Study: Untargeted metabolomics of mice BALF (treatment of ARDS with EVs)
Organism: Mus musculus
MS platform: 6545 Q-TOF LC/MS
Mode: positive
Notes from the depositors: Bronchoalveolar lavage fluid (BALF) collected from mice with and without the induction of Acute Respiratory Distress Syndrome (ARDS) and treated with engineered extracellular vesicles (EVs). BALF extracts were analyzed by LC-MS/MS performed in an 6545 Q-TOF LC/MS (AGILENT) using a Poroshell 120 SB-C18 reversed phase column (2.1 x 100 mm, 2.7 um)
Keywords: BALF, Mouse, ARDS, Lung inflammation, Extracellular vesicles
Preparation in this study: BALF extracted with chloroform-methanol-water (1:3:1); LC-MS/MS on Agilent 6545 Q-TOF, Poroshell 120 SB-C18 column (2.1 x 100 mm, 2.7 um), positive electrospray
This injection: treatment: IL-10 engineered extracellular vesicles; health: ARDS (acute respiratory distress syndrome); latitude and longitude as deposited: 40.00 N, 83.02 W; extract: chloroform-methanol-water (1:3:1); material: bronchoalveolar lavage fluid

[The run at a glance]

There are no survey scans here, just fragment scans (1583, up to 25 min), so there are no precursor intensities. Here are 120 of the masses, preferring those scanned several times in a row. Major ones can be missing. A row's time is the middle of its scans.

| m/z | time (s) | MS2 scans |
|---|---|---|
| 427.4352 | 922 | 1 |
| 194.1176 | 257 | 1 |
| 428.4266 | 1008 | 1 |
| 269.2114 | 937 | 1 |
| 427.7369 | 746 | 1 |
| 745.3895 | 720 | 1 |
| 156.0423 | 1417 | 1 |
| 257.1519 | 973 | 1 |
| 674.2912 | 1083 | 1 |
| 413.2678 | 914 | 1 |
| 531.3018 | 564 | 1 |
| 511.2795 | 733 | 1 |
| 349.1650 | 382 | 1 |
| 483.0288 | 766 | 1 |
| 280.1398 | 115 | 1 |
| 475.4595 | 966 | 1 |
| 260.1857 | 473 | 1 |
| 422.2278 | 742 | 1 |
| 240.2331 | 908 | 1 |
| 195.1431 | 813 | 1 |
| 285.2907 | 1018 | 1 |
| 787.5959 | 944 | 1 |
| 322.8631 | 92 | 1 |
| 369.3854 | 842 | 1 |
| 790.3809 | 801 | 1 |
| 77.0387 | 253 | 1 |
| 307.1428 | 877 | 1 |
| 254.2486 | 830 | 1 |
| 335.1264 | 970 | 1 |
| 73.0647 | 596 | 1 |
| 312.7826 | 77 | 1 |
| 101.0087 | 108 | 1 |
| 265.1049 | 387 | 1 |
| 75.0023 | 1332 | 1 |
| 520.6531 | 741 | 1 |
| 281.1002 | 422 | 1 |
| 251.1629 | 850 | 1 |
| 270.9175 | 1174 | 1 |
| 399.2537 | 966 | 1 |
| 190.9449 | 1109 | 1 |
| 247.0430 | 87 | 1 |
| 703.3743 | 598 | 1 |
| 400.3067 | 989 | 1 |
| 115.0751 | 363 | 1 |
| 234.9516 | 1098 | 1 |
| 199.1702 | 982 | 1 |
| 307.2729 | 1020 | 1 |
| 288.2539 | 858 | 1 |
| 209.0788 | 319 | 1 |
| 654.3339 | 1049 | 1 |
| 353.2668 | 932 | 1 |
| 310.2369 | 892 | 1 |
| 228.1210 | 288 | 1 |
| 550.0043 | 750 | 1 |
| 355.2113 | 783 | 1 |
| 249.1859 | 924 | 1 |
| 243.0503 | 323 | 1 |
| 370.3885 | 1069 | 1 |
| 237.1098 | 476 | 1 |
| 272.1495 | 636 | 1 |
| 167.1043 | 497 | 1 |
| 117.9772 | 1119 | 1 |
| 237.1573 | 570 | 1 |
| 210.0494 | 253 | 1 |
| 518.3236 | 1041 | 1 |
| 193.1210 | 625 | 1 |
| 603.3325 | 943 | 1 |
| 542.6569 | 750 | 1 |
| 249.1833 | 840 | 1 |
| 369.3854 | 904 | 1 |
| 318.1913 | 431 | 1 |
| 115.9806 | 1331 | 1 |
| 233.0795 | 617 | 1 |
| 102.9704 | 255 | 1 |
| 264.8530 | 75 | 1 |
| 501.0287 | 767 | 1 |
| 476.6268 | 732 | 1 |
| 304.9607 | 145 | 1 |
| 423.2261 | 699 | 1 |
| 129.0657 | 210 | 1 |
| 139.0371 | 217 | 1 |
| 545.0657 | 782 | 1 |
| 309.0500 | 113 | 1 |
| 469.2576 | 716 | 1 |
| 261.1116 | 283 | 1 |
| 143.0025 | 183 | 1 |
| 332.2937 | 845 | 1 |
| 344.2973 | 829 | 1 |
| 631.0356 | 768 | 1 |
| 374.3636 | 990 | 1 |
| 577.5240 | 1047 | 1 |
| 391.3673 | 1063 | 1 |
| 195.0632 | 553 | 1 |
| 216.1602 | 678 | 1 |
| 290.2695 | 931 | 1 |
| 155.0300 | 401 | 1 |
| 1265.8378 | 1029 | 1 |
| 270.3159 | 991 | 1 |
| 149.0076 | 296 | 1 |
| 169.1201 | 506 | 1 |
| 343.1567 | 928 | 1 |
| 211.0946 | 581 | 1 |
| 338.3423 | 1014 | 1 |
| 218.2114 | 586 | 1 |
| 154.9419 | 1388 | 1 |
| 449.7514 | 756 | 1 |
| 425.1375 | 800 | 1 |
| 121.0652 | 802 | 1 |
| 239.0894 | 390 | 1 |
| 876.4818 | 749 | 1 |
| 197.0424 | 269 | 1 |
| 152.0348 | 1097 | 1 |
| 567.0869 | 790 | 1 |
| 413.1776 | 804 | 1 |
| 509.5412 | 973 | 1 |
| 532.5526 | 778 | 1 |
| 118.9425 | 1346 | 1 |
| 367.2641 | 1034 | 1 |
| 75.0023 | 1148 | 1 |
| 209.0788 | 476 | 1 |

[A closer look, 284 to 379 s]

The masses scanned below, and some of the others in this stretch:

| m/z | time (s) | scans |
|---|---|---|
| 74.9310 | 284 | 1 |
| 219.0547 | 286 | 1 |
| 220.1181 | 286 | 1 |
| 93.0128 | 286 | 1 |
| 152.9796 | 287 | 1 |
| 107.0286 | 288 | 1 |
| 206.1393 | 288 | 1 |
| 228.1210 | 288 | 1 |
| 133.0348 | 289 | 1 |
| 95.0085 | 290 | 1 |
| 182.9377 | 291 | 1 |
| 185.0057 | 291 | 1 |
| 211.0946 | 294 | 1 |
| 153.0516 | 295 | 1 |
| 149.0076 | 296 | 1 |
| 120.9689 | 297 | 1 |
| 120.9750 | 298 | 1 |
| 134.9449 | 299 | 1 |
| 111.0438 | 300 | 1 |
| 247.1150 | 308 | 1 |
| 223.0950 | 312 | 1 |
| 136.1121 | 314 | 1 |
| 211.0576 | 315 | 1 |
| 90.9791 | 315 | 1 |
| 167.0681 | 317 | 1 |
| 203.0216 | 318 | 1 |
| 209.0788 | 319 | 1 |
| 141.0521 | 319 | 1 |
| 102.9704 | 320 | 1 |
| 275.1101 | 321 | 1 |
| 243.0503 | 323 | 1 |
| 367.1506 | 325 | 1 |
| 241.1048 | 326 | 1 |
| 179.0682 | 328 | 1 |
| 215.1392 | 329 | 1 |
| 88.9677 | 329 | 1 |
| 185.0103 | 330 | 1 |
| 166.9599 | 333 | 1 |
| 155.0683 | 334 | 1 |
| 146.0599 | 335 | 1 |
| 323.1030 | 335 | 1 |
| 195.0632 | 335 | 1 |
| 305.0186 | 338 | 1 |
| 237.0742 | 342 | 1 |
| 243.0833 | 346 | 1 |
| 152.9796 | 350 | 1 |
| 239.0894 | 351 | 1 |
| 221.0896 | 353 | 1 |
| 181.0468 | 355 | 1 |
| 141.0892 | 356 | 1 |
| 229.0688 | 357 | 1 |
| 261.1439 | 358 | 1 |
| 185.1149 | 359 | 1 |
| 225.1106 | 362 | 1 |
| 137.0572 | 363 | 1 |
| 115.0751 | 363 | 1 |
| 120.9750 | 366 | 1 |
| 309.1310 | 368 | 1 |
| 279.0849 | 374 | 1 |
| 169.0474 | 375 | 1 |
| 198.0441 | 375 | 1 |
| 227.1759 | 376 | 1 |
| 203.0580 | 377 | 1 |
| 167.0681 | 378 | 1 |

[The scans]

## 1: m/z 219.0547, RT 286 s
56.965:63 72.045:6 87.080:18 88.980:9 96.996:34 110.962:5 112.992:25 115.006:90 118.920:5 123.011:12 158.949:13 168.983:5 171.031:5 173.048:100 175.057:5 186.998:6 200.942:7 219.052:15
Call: Reads as calcium adduct ion (CaC7H15O5+). Confidence 0.86.

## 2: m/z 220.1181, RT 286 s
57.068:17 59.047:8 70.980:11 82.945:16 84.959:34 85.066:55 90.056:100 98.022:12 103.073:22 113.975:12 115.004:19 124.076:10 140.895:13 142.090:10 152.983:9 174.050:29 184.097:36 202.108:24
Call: [M+H]+ of C9H17NO5; best candidate, uncertain: pantothenic acid, CC(C)(CO)C(O)C(=O)NCCC(=O)O. Confidence 0.58.
Annotated peaks: 85.066 C5H9O+ loss of C4H9NO4; 90.056 C3H8NO2+ loss of C6H10O3; 124.076 C7H10NO+; 184.097 C9H14NO3+ loss of 2 H2O; 202.108 C9H16NO4+ loss of H2O
Chance of each structure for C9H17NO5 [M+H]+: pantothenic acid, CC(C)(CO)C(O)C(=O)NCCC(=O)O: 0.58; not listed: 0.42

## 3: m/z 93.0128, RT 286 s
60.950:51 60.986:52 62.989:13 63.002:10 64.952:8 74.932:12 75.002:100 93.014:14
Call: Likely formula CH4N2OS ([M+H]+, ion CH5N2OS+). A better scan would help confirm this. Confidence 0.75.
Chance of each structure for CH4N2OS [M+H]+: hydroxythiourea, NC(=S)NO: 0.08; diazenyl-methyl-oxidosulfanium, C[S+]([O-])N=N: 0.05; hydroxy (1E)-N-aminomethanimidothioate, NN=CSO: 0.03; not listed: 0.84

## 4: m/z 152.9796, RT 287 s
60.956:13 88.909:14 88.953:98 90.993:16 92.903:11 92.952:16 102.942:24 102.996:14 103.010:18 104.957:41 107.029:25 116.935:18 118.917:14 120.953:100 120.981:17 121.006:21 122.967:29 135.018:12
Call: Reads as inorganic or metal-containing ion. Confidence 0.80.

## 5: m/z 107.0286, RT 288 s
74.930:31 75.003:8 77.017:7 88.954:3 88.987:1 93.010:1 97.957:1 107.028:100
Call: Precursor loses CH2O to 77.017, CH4O to 75.003.

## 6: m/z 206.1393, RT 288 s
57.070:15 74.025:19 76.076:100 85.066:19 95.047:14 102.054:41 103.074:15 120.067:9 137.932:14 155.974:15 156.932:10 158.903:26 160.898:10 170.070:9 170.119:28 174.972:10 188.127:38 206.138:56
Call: [M+H]+ of C9H19NO4; best candidate, uncertain: Dexpanthenol, CC(C)(CO)C(O)C(=O)NCCCO. A better scan would help confirm this. Confidence 0.54.
Annotated peaks: 57.070 C4H9+ loss of C5H11NO4; 76.076 C3H10NO+ loss of C6H10O3; 85.066 C5H9O+ loss of C4H11NO3; 102.054 C4H8NO2+ loss of C5H12O2; 120.067 C4H10NO3+ loss of C5H10O; 170.119 C9H16NO2+ loss of 2 H2O; 188.127 C9H18NO3+ loss of H2O; 206.138 C9H20NO4+ (precursor)
Chance of each structure for C9H19NO4 [M+H]+: Dexpanthenol, CC(C)(CO)C(O)C(=O)NCCCO: 0.54; not listed: 0.46

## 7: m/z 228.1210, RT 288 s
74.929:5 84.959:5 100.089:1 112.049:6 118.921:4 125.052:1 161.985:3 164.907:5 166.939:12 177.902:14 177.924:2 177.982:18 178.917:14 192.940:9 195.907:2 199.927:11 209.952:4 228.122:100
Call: Comes out with scan 6, and together they fit one molecule, C9H19NO4, as [M+H]+ there and [M+Na]+ here. That would make the ion C9H19NNaO4+.

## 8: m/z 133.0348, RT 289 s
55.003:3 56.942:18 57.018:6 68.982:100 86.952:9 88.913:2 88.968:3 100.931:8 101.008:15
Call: Reads as magnesium adduct ion (MgC3H9O4+). Confidence 0.74.

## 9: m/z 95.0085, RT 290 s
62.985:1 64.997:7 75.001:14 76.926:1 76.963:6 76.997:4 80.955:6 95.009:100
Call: Precursor loses H2O to 76.997, HF to 75.001, CH2O to 64.997.

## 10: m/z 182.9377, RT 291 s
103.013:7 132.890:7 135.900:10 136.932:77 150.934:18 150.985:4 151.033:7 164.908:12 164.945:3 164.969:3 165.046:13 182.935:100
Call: Reads as inorganic or metal-containing ion. Confidence 0.80.

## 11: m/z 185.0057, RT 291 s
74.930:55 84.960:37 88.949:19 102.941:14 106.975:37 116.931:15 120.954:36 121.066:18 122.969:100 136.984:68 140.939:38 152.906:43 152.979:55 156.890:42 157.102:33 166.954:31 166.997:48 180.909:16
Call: Reads as inorganic or metal-containing ion. A better scan would help confirm this. Confidence 0.78.

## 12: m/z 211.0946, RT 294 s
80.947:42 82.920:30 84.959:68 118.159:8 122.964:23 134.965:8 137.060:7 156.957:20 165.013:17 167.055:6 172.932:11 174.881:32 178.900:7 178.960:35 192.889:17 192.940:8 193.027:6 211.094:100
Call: Ion formula probably C9H16NaO4+. Another ion of the same compound would help confirm this. Some main peaks are unassigned, so the spectrum may be mixed.

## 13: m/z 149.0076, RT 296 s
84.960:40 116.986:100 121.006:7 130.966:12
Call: Reads as inorganic or metal-containing ion. Confidence 0.80.

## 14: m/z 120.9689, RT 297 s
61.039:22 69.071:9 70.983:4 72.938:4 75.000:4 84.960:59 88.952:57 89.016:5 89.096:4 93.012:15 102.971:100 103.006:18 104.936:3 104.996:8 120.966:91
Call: Reads as inorganic or metal-containing ion. Confidence 0.80.

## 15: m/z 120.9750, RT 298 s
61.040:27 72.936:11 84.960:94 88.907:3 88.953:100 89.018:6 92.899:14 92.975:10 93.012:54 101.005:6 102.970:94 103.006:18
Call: Reads as inorganic or metal-containing ion. Confidence 0.80.

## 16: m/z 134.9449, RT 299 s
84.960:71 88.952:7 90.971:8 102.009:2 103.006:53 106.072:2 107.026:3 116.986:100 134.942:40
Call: Reads as inorganic or metal-containing ion. Confidence 0.80.

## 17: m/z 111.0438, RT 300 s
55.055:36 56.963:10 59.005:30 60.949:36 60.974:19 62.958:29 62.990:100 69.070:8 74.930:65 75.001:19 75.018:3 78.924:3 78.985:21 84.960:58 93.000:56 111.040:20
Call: Ion formula probably C6H7O2+. Some main peaks are unassigned, so the spectrum may be mixed.

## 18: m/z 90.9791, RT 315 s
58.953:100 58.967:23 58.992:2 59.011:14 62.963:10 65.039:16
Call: Reads as inorganic or metal-containing ion. Confidence 0.80.

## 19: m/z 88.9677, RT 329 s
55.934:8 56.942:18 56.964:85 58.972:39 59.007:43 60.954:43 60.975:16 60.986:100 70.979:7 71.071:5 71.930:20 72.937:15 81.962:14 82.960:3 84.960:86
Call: Reads as inorganic or metal-containing ion. Confidence 0.80.

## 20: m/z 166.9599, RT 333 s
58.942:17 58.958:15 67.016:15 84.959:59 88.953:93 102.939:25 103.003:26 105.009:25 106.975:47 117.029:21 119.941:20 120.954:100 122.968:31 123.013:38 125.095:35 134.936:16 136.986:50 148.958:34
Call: Reads as inorganic or metal-containing ion. A better scan would help confirm this. Confidence 0.69.

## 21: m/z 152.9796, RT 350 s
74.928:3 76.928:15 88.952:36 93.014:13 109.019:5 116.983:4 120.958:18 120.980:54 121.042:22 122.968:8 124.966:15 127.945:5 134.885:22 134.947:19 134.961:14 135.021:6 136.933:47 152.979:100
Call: Reads as inorganic or metal-containing ion. A better scan would help confirm this. Confidence 0.67.

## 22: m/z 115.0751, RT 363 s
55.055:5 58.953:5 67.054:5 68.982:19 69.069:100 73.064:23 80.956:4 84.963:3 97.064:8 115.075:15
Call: Likely formula C6H10O2 ([M+H]+, ion C6H11O2+). Confidence 0.93. Class: Lactones.
Annotated peaks: 55.055 C4H7+ loss of C2H4O2; 67.054 C5H7+ loss of CH4O2; 69.069 C5H9+ loss of CH2O2; 73.064 C4H9O+ loss of C2H2O; 97.064 C6H9O+ loss of H2O; 115.075 C6H11O2+ (precursor)
Chance of each structure for C6H10O2 [M+H]+: Caprolactone, O=C1CCCCCO1: 0.38; 5-Hexanolide, CC1CCCC(=O)O1: 0.07; Gamma-Caprolactone, CCC1CCC(=O)O1: 0.05; not listed: 0.50

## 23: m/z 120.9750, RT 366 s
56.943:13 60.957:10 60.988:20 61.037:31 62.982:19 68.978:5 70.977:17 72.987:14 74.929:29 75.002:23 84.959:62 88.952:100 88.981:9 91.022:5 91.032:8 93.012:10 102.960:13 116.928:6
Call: Reads as inorganic or metal-containing ion. Confidence 0.80.

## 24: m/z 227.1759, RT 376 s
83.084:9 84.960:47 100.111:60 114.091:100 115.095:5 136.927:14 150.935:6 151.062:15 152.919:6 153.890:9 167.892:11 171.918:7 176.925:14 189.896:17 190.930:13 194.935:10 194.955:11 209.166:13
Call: Ion formula probably C12H23N2O2+. Confidence 0.87.
Annotated peaks: 100.111 C6H14N+ loss of C6H9NO2; 114.091 C6H12NO+ loss of C6H11NO; 209.166 C12H21N2O+ loss of H2O

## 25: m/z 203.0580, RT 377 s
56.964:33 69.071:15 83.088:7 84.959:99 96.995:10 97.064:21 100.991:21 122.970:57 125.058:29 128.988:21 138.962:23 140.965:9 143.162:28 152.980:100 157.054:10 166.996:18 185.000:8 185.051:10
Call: Unknown.

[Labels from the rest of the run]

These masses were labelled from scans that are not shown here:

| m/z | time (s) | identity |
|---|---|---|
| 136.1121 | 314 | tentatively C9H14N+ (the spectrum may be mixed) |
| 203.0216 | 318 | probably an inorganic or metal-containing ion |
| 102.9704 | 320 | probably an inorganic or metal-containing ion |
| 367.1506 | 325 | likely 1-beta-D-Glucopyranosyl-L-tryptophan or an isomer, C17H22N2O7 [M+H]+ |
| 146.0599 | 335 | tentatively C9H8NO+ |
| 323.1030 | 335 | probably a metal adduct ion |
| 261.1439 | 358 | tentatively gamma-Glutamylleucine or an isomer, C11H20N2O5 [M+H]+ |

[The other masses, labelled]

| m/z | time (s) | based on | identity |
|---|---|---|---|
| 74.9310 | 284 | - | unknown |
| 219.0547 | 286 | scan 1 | probably a calcium adduct ion |
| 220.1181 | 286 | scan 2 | tentatively pantothenic acid, C9H17NO5 [M+H]+ |
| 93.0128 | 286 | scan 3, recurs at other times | probably CH4N2OS [M+H]+ (perhaps background, or a peak's tail) |
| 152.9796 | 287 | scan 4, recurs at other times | probably an inorganic or metal-containing ion (perhaps background, or a peak's tail) |
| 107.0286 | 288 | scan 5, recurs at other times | unknown (perhaps background, or a peak's tail) |
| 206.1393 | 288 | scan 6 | tentatively Dexpanthenol, C9H19NO4 [M+H]+ |
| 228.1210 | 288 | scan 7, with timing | probably [M+Na]+ of the molecule that gives 206.1393 (tentatively Dexpanthenol) |
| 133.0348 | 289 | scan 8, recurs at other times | probably a magnesium adduct ion (perhaps background, or a peak's tail) |
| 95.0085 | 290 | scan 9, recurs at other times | unknown (perhaps background, or a peak's tail) |
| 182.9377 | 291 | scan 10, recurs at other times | probably an inorganic or metal-containing ion (perhaps background, or a peak's tail) |
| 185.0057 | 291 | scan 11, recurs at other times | probably an inorganic or metal-containing ion (perhaps background, or a peak's tail) |
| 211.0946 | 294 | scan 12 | tentatively C9H16NaO4+ (the spectrum may be mixed) |
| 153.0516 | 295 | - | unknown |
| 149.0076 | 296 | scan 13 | probably an inorganic or metal-containing ion |
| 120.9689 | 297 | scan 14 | probably an inorganic or metal-containing ion |
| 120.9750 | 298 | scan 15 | probably an inorganic or metal-containing ion |
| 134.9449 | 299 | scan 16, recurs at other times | probably an inorganic or metal-containing ion (perhaps background, or a peak's tail) |
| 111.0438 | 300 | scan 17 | tentatively C6H7O2+ (the spectrum may be mixed) |
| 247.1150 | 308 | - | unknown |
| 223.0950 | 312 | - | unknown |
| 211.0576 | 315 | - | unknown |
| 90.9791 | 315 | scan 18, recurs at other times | probably an inorganic or metal-containing ion (perhaps background, or a peak's tail) |
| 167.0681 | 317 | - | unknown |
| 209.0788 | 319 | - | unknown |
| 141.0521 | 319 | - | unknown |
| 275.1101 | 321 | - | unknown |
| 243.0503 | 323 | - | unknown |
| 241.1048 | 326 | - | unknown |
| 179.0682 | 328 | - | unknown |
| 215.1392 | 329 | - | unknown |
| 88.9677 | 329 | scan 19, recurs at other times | probably an inorganic or metal-containing ion (perhaps background, or a peak's tail) |
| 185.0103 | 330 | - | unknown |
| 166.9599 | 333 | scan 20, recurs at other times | probably an inorganic or metal-containing ion (perhaps background, or a peak's tail) |
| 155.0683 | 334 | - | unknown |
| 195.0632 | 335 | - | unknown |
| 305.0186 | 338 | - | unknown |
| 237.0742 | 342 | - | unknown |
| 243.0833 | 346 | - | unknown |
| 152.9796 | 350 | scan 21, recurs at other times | probably an inorganic or metal-containing ion (perhaps background, or a peak's tail) |
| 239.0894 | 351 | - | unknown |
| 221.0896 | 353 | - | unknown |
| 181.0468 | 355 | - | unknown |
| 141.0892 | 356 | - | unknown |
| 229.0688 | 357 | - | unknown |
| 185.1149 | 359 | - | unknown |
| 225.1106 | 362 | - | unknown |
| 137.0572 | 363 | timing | probably [M+Na]+ of the molecule that gives 115.0751 (C6H10O2) |
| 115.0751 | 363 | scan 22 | probably C6H10O2 [M+H]+ |
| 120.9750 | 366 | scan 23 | probably an inorganic or metal-containing ion |
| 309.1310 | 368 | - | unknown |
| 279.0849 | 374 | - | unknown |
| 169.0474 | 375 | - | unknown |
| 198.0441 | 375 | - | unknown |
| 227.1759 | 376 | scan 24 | tentatively C12H23N2O2+ |
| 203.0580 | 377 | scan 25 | unknown |
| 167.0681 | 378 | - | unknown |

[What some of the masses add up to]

- At 288 s, 2 masses probably come from one molecule, tentatively Dexpanthenol (C9H19NO4): 206.1393 [M+H]+ and 228.1210 [M+Na]+.
- At 363 s, 2 masses probably come from one molecule, C6H10O2: 115.0751 [M+H]+ and 137.0572 [M+Na]+.